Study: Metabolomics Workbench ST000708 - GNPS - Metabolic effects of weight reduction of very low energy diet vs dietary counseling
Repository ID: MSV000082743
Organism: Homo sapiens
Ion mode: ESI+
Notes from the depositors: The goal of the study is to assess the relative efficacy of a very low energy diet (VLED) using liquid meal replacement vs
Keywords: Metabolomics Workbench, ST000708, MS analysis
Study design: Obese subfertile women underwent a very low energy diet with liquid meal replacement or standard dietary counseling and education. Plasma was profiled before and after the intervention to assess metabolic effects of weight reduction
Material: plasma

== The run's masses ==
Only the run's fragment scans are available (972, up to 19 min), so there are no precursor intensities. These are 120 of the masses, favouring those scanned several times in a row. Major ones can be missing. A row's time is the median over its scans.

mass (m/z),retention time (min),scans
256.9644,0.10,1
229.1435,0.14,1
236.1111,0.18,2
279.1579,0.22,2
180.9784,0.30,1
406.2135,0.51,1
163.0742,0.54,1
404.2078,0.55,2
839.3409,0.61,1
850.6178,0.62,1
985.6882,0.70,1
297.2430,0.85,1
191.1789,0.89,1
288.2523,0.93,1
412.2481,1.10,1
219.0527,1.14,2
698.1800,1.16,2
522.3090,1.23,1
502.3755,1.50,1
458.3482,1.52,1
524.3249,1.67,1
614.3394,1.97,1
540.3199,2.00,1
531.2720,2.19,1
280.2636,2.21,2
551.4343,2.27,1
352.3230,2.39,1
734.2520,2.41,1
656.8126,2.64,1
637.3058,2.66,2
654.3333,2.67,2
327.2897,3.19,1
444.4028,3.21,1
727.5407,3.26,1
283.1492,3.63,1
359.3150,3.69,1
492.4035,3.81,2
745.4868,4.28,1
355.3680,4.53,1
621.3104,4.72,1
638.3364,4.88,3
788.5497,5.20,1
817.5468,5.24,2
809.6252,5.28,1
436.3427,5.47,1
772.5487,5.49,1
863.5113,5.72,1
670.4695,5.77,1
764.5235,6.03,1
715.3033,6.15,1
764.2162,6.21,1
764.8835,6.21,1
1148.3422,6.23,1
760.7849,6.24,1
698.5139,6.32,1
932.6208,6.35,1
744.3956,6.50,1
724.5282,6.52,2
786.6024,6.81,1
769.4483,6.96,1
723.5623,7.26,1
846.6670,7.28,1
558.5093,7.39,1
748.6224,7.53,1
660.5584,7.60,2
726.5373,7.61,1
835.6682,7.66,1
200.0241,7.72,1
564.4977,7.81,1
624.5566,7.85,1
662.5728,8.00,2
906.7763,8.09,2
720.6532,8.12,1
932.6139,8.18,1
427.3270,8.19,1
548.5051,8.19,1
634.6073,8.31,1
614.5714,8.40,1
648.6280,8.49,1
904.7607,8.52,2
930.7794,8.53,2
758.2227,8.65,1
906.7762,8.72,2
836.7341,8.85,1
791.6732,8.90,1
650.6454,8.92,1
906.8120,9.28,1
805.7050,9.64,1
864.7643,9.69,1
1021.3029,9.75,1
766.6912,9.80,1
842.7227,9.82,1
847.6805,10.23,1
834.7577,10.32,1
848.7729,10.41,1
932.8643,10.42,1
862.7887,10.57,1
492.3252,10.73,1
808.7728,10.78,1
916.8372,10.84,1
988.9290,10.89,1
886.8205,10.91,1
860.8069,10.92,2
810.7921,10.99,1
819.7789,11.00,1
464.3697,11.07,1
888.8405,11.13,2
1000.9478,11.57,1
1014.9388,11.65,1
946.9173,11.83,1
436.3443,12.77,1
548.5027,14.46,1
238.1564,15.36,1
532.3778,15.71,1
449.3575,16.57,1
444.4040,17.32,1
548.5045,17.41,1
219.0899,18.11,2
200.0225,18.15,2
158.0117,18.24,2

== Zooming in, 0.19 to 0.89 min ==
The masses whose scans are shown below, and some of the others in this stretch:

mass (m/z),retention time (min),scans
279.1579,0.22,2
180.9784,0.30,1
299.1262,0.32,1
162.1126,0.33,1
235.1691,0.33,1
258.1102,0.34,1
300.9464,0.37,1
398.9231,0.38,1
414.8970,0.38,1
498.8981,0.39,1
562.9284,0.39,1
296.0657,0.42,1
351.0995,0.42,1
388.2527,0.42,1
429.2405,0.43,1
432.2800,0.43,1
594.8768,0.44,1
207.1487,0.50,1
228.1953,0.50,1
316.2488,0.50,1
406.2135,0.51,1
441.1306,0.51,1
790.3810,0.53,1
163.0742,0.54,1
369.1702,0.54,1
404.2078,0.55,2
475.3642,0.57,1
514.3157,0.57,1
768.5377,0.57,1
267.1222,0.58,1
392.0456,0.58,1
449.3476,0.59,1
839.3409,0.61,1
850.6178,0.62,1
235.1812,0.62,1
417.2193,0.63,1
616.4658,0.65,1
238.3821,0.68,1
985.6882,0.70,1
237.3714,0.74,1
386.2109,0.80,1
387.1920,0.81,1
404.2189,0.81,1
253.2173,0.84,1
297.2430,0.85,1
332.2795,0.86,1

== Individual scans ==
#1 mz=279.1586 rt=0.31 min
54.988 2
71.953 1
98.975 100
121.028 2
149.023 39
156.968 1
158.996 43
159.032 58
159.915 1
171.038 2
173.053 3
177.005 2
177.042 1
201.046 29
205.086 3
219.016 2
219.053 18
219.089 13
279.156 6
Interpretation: Likely calcium adduct ion: CaC10H27N2O4+. Confidence 0.73.

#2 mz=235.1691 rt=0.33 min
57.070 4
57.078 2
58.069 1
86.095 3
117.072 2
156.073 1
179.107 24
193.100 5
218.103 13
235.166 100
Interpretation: Mass differences fit C4H8 to 179.107. By mass alone: 57.070 C4H9+. No formula scored well. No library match.

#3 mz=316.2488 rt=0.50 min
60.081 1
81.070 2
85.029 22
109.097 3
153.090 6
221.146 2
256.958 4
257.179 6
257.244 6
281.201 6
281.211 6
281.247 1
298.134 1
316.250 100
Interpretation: The ion is C17H34NO4+. Confidence 0.98.
Fragment ions:
- 81.070 C6H9+
- 85.029 C4H5O2+
- 153.090 C9H13O2+
- 281.211 C17H29O3+
- 316.250 precursor

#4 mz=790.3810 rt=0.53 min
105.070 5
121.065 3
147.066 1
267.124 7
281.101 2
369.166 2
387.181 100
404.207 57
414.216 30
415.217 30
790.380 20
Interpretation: Ion formula probably C44H56NO12+. This ion alone may not settle the call. Confidence 0.74.
Fragment ions:
- 105.070 C8H9+
- 267.124 C14H19O5+
- 387.181 C22H27O6+
- 404.207 C22H30NO6+
- 414.216 C28H30O3+•
- 415.217 C17H35O11+
- 790.380 precursor

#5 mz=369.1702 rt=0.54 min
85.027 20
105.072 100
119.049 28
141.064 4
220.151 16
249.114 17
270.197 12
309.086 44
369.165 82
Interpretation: The ion is C22H25O5+. This scan alone may not settle the call.

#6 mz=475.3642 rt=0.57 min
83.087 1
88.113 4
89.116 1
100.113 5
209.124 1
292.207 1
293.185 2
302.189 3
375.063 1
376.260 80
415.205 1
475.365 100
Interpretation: By mass alone: 100.113 C6H14N+. Candidate ion formulas, none certain: C27H47N4O3+ 0.09. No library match.

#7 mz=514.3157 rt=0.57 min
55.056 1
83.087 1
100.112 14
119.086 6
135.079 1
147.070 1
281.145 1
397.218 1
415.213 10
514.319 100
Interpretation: Candidate ion formulas, none certain: C30H44NO6+ 0.52. Under C30H44NO6+: fragments: 415.213 C24H31O6+, 397.218 C28H29O2+, 135.079 C9H11O+, 119.086 C9H11+, 100.112 C6H14N+, 83.087 C6H11+. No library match.

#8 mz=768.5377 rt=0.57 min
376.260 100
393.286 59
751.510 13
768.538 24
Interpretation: Ion formula probably C42H70N7O6+. This ion alone may not settle the call. Confidence 0.75.
Fragment ions:
- 393.286 C21H37N4O3+
- 751.510 C42H67N6O6+
- 768.538 precursor

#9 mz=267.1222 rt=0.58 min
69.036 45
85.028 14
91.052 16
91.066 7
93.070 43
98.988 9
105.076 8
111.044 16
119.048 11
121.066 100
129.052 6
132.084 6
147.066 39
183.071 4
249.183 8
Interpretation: By mass alone: 111.044 C6H7O2+, 93.070 C7H9+, 85.028 C4H5O2+. No formula scored well. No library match.

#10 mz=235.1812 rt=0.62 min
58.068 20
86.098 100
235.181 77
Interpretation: The ion is C14H23N2O+. This scan alone may not settle the call. Much of the strong signal is not assigned to this ion.

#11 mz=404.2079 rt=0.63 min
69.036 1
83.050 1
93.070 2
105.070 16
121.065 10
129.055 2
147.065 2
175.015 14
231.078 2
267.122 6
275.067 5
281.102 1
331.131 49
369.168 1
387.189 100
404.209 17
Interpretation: Ion formula probably C22H30NO6+. Much of the strong signal is not assigned to this ion.

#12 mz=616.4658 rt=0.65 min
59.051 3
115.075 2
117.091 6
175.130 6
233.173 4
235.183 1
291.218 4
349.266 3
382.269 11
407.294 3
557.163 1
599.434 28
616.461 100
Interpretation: Tentatively PPG (10), CC(O)COC(C)COC(C)COC(C)COC(C)COC(C)COC(C)COC(C)COC(C)COC(C)CO (C30H62O11, [M+NH4]+). Confidence 0.62. Class: Organooxygen compounds. This scan alone may not settle the call.
Fragment ions:
- 115.075 C6H11O2+
- 117.091 C6H13O2+
- 599.434 C30H63O11+
- 616.461 precursor
Candidates for C30H62O11 [M+NH4]+, with the chance of each:
- PPG (10), CC(O)COC(C)COC(C)COC(C)COC(C)COC(C)COC(C)COC(C)COC(C)COC(C)CO, p=0.62
- CC(O)COC(C)COC(C)COC(C)COC(C)COCC(C)OCC(C)OCC(C)OCC(C)OCC(C)O, p=0.10
- other, p=0.28

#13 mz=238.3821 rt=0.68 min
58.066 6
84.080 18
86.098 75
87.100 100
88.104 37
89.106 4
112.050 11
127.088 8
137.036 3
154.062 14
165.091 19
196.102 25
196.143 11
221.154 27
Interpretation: No formula scored well. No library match.

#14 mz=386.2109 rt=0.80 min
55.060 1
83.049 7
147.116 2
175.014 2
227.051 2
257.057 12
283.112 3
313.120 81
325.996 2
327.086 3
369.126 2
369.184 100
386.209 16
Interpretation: Ion formula probably C19H33NO5P+. Confidence 0.57.
Fragment ions:
- 83.049 C5H7O+
- 257.057 C11H14O5P+
- 313.120 C15H22O5P+
- 369.184 C19H30O5P+
- 386.209 precursor

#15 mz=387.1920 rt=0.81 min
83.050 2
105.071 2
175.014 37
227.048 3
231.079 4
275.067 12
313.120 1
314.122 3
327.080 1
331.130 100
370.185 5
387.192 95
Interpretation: Ion formula probably C21H27N2O5+. This scan alone may not settle the call. Confidence 0.73.
Fragment ions:
- 275.067 C13H11N2O5+
- 331.130 C17H19N2O5+
- 387.192 precursor

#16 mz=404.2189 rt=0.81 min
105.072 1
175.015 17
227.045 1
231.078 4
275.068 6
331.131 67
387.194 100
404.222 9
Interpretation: Reads as metal adduct ion. Confidence 0.57.

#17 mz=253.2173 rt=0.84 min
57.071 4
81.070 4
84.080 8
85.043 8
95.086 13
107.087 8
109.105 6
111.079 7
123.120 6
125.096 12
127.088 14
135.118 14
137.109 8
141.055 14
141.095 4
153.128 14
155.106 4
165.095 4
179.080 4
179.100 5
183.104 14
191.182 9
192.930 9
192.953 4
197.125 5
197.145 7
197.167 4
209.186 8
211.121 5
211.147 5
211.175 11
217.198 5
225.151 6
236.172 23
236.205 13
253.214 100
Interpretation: By mass alone: 153.128 C10H17O+, 107.087 C8H11+, 95.086 C7H11+, 81.070 C6H9+, 57.071 C4H9+. No formula scored well. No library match.

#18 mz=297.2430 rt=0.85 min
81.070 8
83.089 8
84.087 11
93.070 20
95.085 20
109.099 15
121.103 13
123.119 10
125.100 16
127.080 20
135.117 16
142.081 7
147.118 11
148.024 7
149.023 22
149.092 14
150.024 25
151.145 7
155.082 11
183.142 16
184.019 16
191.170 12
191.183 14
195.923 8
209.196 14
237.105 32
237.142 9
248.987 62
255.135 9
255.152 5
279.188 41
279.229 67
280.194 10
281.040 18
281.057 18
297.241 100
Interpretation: The ion is C18H33O3+.

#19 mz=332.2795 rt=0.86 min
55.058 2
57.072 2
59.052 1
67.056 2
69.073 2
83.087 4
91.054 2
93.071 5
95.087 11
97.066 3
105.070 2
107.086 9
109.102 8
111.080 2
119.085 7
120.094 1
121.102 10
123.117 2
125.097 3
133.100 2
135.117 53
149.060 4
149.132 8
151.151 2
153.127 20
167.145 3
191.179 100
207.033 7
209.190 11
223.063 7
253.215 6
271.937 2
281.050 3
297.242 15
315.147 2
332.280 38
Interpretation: C18H38NO4+; most likely C18H34O4 as [M+NH4]+. No structure assigned.

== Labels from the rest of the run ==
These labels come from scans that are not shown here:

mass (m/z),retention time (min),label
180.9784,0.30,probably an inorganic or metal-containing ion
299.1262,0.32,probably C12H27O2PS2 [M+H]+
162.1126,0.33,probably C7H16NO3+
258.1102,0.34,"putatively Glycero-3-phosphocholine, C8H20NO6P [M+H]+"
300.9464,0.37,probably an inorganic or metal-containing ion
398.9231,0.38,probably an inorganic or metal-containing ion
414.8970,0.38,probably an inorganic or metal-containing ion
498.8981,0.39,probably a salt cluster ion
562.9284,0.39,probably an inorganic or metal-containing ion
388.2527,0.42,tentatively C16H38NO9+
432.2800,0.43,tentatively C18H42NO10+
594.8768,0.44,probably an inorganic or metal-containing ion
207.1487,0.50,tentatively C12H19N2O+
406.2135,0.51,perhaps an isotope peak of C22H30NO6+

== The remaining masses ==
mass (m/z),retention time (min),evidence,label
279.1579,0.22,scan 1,probably a calcium adduct ion
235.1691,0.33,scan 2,unlabelled
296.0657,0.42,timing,probably [M+K]+ of the molecule that gives 258.1102 (putatively Glycero-3-phosphocholine)
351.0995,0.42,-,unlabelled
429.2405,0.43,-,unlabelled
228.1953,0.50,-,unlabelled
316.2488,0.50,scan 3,C17H34NO4+
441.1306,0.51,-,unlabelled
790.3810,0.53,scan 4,tentatively C44H56NO12+
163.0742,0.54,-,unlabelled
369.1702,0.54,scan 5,probably C22H25O5+
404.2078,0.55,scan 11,tentatively C22H30NO6+ (the spectrum may be mixed)
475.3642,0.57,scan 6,unlabelled
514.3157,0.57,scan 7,unlabelled
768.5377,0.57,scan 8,tentatively C42H70N7O6+
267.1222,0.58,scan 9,unlabelled
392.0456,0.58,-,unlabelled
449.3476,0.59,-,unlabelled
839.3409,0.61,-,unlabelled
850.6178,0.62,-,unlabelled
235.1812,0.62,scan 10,probably C14H23N2O+ (the spectrum may be mixed)
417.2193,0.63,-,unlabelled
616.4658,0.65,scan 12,"tentatively PPG (10), C30H62O11 [M+NH4]+, usually a lab contaminant"
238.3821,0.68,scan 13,unlabelled
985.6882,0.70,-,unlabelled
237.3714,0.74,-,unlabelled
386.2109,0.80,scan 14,tentatively C19H33NO5P+
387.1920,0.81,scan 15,tentatively C21H27N2O5+
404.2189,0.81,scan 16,probably a metal adduct ion
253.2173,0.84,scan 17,unlabelled
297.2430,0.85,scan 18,probably C18H33O3+
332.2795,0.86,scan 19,probably C18H34O4 [M+NH4]+

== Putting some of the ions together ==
- At 0.34 min, 2 masses probably come from one molecule, putatively Glycero-3-phosphocholine (C8H20NO6P): 258.1102 [M+H]+ and 296.0657 [M+K]+.